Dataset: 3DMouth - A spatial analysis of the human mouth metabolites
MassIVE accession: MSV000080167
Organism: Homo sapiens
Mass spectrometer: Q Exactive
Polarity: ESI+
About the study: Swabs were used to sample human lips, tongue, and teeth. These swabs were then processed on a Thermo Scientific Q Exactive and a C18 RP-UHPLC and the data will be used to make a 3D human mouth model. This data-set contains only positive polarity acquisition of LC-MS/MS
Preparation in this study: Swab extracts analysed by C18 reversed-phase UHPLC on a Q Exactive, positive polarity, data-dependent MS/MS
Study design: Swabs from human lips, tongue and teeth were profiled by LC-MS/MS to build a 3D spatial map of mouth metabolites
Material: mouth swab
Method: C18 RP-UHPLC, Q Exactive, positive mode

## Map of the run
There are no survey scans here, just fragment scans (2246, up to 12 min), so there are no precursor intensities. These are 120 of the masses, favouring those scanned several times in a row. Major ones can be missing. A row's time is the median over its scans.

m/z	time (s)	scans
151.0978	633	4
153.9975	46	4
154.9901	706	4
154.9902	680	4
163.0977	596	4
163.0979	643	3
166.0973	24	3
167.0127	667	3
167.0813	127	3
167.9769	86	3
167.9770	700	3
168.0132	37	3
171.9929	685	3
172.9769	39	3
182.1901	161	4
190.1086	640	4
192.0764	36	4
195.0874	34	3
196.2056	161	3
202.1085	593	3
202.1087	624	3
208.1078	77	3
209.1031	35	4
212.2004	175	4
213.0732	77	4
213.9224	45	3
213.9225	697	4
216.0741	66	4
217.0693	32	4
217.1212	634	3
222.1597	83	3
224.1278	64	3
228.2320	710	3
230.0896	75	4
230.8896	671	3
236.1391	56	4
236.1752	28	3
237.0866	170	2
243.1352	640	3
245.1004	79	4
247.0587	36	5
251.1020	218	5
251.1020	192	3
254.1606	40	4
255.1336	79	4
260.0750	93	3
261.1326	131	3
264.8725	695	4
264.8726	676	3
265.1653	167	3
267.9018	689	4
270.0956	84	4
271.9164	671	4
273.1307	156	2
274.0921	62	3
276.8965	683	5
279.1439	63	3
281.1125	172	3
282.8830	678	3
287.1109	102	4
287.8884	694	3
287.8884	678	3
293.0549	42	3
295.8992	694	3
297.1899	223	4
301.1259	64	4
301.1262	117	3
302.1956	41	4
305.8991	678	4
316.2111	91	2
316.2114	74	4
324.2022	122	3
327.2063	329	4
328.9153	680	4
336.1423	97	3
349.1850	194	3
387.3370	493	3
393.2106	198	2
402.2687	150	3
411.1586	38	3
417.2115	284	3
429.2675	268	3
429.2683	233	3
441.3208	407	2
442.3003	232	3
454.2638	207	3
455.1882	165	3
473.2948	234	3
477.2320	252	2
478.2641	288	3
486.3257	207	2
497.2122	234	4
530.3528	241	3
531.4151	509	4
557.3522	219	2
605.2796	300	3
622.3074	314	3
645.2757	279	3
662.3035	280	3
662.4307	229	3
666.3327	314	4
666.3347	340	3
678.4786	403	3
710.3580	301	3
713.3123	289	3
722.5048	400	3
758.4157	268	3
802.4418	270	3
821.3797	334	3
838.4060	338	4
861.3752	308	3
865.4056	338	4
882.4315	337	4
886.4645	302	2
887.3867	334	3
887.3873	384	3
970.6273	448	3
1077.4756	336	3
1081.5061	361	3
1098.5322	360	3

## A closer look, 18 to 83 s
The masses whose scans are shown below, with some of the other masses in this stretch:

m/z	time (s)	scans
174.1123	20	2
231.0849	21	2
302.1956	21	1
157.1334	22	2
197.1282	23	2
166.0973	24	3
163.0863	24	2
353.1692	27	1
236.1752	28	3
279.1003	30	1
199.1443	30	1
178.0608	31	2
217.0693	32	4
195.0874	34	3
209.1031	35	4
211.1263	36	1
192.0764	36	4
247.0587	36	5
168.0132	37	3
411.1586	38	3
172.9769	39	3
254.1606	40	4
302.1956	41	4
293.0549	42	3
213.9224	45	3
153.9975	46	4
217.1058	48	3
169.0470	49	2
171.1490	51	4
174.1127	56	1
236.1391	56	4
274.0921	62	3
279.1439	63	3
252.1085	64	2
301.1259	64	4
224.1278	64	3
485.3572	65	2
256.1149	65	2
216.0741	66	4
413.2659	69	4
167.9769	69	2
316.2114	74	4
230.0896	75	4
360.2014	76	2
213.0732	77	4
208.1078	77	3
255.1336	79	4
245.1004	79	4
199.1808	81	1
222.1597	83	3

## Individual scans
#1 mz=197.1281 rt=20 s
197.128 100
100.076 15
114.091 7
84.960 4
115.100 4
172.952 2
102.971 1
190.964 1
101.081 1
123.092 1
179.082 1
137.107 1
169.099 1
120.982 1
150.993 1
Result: The ion is C10H17N2O2+.
Assigned peaks:
  197.128: C10H17N2O2+ (precursor)
  137.107: C8H13N2+ loss of C2H4O2
  123.092: C7H11N2+ loss of C3H6O2
  114.091: C6H12NO+ loss of C4H5NO
  100.076: C5H10NO+ loss of C5H7NO

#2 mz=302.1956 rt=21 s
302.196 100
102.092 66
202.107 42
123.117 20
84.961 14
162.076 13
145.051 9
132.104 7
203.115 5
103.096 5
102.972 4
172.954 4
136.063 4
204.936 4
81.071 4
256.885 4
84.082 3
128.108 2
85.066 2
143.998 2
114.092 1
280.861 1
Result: Likely formula C15H27NO5 ([M+H]+, ion C15H28NO5+).
Assigned peaks:
  302.196: C15H28NO5+ (precursor)
  202.107: C9H16NO4+
  162.076: C6H12NO4+
  145.051: C6H9O4+
  132.104: C6H14NO2+
  123.117: C9H15+
  102.092: C5H12NO+
  84.082: C5H10N+
  81.071: C6H9+

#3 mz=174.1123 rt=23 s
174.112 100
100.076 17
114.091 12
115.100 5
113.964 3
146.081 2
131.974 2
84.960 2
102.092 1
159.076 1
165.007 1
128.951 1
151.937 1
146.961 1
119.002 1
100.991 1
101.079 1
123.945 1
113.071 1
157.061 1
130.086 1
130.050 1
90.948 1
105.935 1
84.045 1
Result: The ion is C8H16NO3+.
Assigned peaks:
  174.112: C8H16NO3+ (precursor)
  146.081: C6H12NO3+ loss of C2H4
  114.091: C6H12NO+ loss of C2H4O2
  102.092: C5H12NO+ loss of C3H4O2
  100.076: C5H10NO+ loss of C3H6O2

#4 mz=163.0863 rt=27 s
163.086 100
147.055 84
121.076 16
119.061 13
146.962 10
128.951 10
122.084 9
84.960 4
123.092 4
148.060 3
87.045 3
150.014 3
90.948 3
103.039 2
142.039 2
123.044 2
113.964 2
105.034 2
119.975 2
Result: The ion is C9H11N2O+.
Assigned peaks:
  163.086: C9H11N2O+ (precursor)
  147.055: C8H7N2O+ loss of CH4
  121.076: C7H9N2+ loss of C2H2O
  119.061: C7H7N2+ loss of C2H4O

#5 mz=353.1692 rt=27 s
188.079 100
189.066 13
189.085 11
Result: Likely formula C8H11N3O ([2M+Na]+, ion C16H22N6NaO2+). Another ion of the same compound would help confirm this.
Assigned peaks:
  188.079: C8H11N3NaO+

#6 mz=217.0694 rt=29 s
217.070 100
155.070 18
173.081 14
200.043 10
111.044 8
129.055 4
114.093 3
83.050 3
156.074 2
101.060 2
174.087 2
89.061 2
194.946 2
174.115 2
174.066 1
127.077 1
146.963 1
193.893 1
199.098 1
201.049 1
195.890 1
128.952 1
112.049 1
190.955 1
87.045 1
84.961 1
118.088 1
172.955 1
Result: The ion is C8H10N4NaO2+. Another ion of the same compound would help confirm this.
Assigned peaks:
  217.070: C8H10N4NaO2+ (precursor)
  200.043: C8H7N3NaO2+ loss of NH3
  173.081: C7H10N4Na+ loss of CO2
  111.044: C6H7O2+
  101.060: C5H9O2+
  83.050: C5H7O+

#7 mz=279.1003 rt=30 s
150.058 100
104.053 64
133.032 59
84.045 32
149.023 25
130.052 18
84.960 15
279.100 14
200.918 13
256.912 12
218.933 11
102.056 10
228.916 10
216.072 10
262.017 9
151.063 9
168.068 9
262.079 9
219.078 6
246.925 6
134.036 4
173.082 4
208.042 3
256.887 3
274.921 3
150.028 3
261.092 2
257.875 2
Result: Likely formula C10H18N2O5S ([M+H]+, ion C10H19N2O5S+).
Assigned peaks:
  279.100: C10H19N2O5S+ (precursor)
  219.078: C8H15N2O3S+ loss of C2H4O2
  168.068: C5H14NO3S+
  150.058: C5H12NO2S+
  149.023: C8H5O3+
  133.032: C5H9O2S+
  130.052: C5H8NO3+
  104.053: C4H10NS+
  102.056: C4H8NO2+
  84.045: C4H6NO+
Possible structures for C10H18N2O5S [M+H]+ (probability):
  gamma-Glutamylmethionine, CSCCC(NC(=O)CCC(N)C(=O)O)C(=O)O, p=0.11
  not listed, p=0.89

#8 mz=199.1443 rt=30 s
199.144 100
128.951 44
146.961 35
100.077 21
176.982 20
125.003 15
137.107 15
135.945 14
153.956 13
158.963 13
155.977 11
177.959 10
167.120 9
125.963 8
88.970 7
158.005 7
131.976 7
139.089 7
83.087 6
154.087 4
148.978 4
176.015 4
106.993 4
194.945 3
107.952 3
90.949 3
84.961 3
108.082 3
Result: The ion is C10H19N2O2+. Another ion of the same compound would help confirm this.

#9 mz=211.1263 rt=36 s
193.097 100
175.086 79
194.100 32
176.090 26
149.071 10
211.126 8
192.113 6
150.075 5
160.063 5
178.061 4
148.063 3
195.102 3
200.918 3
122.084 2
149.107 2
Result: Likely formula C10H15N3O2 ([M+H]+, ion C10H16N3O2+). What was isolated is the M+1 isotope of that ion.

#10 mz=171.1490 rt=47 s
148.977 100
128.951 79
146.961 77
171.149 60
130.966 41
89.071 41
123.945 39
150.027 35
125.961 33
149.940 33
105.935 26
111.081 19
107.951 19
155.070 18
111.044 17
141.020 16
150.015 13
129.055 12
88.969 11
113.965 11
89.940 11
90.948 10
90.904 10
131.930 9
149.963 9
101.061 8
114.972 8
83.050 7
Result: Likely formula C9H18N2O ([M+H]+, ion C9H19N2O+). Much of the strong signal is not assigned to this ion.

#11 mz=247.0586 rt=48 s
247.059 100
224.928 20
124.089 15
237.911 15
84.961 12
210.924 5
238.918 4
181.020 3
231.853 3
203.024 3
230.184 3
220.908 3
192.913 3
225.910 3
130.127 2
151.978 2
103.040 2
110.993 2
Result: Best ion formula, uncertain: C9H12KN4O2+. Another ion of the same compound would help confirm this.

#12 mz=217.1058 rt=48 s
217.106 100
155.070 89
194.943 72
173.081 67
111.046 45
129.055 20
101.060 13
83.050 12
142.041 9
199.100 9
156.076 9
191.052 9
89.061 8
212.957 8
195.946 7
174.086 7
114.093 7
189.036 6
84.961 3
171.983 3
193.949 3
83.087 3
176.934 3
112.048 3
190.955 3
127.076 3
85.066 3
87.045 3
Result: Tentatively Lactone G (AA-DEG), O=C1CCCCC(=O)OCCOCCO1 (C10H16O5, [M+H]+). This scan alone may not settle the call.
Assigned peaks:
  217.106: C10H17O5+ (precursor)
  173.081: C8H13O4+ loss of C2H4O
  129.055: C6H9O3+ loss of C4H8O2
  111.046: C6H7O2+
  101.060: C5H9O2+
  89.061: C4H9O2+
  83.050: C5H7O+
Possible structures for C10H16O5 [M+H]+ (probability):
  Lactone G (AA-DEG), O=C1CCCCC(=O)OCCOCCO1, p=0.55
  not listed, p=0.45

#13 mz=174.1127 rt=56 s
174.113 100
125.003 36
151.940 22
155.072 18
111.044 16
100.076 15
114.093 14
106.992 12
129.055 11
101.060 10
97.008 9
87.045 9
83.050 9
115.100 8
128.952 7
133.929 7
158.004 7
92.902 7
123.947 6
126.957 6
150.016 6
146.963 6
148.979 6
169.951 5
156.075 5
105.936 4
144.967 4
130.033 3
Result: Best ion formula, uncertain: C8H16NO3+.

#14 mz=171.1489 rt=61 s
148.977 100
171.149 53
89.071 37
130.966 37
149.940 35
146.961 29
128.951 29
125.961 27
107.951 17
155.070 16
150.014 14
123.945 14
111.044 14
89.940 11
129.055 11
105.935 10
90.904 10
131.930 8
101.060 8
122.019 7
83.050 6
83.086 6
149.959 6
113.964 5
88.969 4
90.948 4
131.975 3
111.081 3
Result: Best ion formula, uncertain: C9H19N2O+. This scan alone may not settle the call. Much of the strong signal is not assigned to this ion.

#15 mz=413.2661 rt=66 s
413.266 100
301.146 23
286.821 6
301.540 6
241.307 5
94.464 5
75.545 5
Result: The ion is C24H38NaO4+. This scan alone may not settle the call.

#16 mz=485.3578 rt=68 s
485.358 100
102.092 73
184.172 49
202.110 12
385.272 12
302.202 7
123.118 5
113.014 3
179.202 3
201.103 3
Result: Likely formula C26H48N2O6 ([M+H]+, ion C26H49N2O6+).
Assigned peaks:
  485.358: C26H49N2O6+ (precursor)
  202.110: C9H16NO4+
  201.103: C12H13N2O+
  123.118: C9H15+
  102.092: C5H12NO+
Possible structures for C26H48N2O6 [M+H]+ (probability):
  CC1(C)CC(OC(=O)CCC(=O)OC2CC(C)(C)N(CCO)C(C)(C)C2)CC(C)(C)N1CCO, p=0.49
  CCON1C(C)(C)CC(OC(=O)CCC(=O)OC2CC(C)(C)N(OCC)C(C)(C)C2)CC1(C)C, p=0.05
  not listed, p=0.46

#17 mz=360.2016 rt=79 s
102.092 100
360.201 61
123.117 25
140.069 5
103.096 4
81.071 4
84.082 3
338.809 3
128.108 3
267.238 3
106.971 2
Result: Likely formula C17H29NO7 ([M+H]+, ion C17H30NO7+).
Assigned peaks:
  360.201: C17H30NO7+ (precursor)
  140.069: C7H10NO2+
  123.117: C9H15+
  102.092: C5H12NO+
Possible structures for C17H29NO7 [M+H]+ (probability):
  CC1(C)CC(OC(=O)CC(CC(=O)O)C(=O)O)CC(C)(C)N1CCO (in silico), p=0.13
  not listed, p=0.87

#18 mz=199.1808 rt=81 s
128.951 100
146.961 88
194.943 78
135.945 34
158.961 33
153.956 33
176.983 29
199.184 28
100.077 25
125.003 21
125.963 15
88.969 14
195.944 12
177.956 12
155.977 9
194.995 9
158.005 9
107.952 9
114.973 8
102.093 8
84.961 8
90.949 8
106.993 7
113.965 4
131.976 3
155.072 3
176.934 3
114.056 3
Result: Best ion formula, uncertain: C11H23N2O+. The call may need more than this one scan. Much of the strong signal is not assigned to this ion.

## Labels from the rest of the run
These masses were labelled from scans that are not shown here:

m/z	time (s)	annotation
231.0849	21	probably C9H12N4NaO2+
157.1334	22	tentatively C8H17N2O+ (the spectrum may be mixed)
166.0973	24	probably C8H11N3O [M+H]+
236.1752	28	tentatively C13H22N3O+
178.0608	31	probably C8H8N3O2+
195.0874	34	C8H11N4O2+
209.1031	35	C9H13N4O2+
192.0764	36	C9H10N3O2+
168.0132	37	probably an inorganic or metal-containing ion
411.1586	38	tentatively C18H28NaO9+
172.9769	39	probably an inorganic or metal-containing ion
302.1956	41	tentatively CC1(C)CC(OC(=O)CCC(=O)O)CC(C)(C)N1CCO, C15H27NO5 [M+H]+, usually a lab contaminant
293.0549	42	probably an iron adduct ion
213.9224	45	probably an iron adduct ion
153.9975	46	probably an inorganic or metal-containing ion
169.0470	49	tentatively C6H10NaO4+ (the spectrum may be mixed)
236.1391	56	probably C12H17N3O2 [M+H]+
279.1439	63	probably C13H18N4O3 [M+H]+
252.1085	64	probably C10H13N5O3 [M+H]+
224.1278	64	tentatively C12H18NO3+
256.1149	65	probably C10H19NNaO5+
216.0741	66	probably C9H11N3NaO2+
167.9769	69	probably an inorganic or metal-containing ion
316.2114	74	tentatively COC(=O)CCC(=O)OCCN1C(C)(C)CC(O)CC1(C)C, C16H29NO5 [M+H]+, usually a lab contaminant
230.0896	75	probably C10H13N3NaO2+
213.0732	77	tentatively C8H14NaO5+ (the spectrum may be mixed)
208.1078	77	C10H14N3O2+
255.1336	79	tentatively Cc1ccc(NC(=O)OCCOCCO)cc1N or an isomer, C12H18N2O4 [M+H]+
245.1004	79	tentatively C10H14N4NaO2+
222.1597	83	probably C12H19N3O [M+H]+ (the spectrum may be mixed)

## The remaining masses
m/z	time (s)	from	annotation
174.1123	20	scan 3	C8H16NO3+
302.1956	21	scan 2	probably C15H27NO5 [M+H]+
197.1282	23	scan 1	C10H17N2O2+
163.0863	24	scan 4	C9H11N2O+
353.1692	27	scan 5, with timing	probably [2M+Na]+ of the molecule that gives 166.0973 (C8H11N3O)
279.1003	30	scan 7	probably C10H18N2O5S [M+H]+
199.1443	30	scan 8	probably C10H19N2O2+
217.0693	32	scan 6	probably C8H10N4NaO2+
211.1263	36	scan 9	perhaps an isotope peak of C10H16N3O2+
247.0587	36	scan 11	tentatively C9H12KN4O2+
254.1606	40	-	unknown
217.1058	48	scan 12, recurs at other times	tentatively Lactone G (AA-DEG), C10H16O5 [M+H]+, usually a lab contaminant (perhaps background, or a peak's tail)
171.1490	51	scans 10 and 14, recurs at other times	probably C9H18N2O [M+H]+ (the spectrum may be mixed) (perhaps background, or a peak's tail)
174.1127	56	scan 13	tentatively C8H16NO3+
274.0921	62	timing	probably [M+Na]+ of the molecule that gives 252.1085 (C10H13N5O3)
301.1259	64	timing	probably [M+Na]+ of the molecule that gives 279.1439 (C13H18N4O3)
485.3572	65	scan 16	probably C26H48N2O6 [M+H]+
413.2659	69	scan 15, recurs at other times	probably C24H38NaO4+ (perhaps background, or a peak's tail)
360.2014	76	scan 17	probably C17H29NO7 [M+H]+
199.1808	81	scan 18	tentatively C11H23N2O+ (the spectrum may be mixed)

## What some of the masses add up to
- At 24 s, 2 masses probably come from one molecule, C8H11N3O: 166.0973 [M+H]+ and 353.1692 [2M+Na]+.
- At 63 s, 2 masses probably come from one molecule, C13H18N4O3: 279.1439 [M+H]+ and 301.1259 [M+Na]+.
- At 64 s, 2 masses probably come from one molecule, C10H13N5O3: 252.1085 [M+H]+ and 274.0921 [M+Na]+.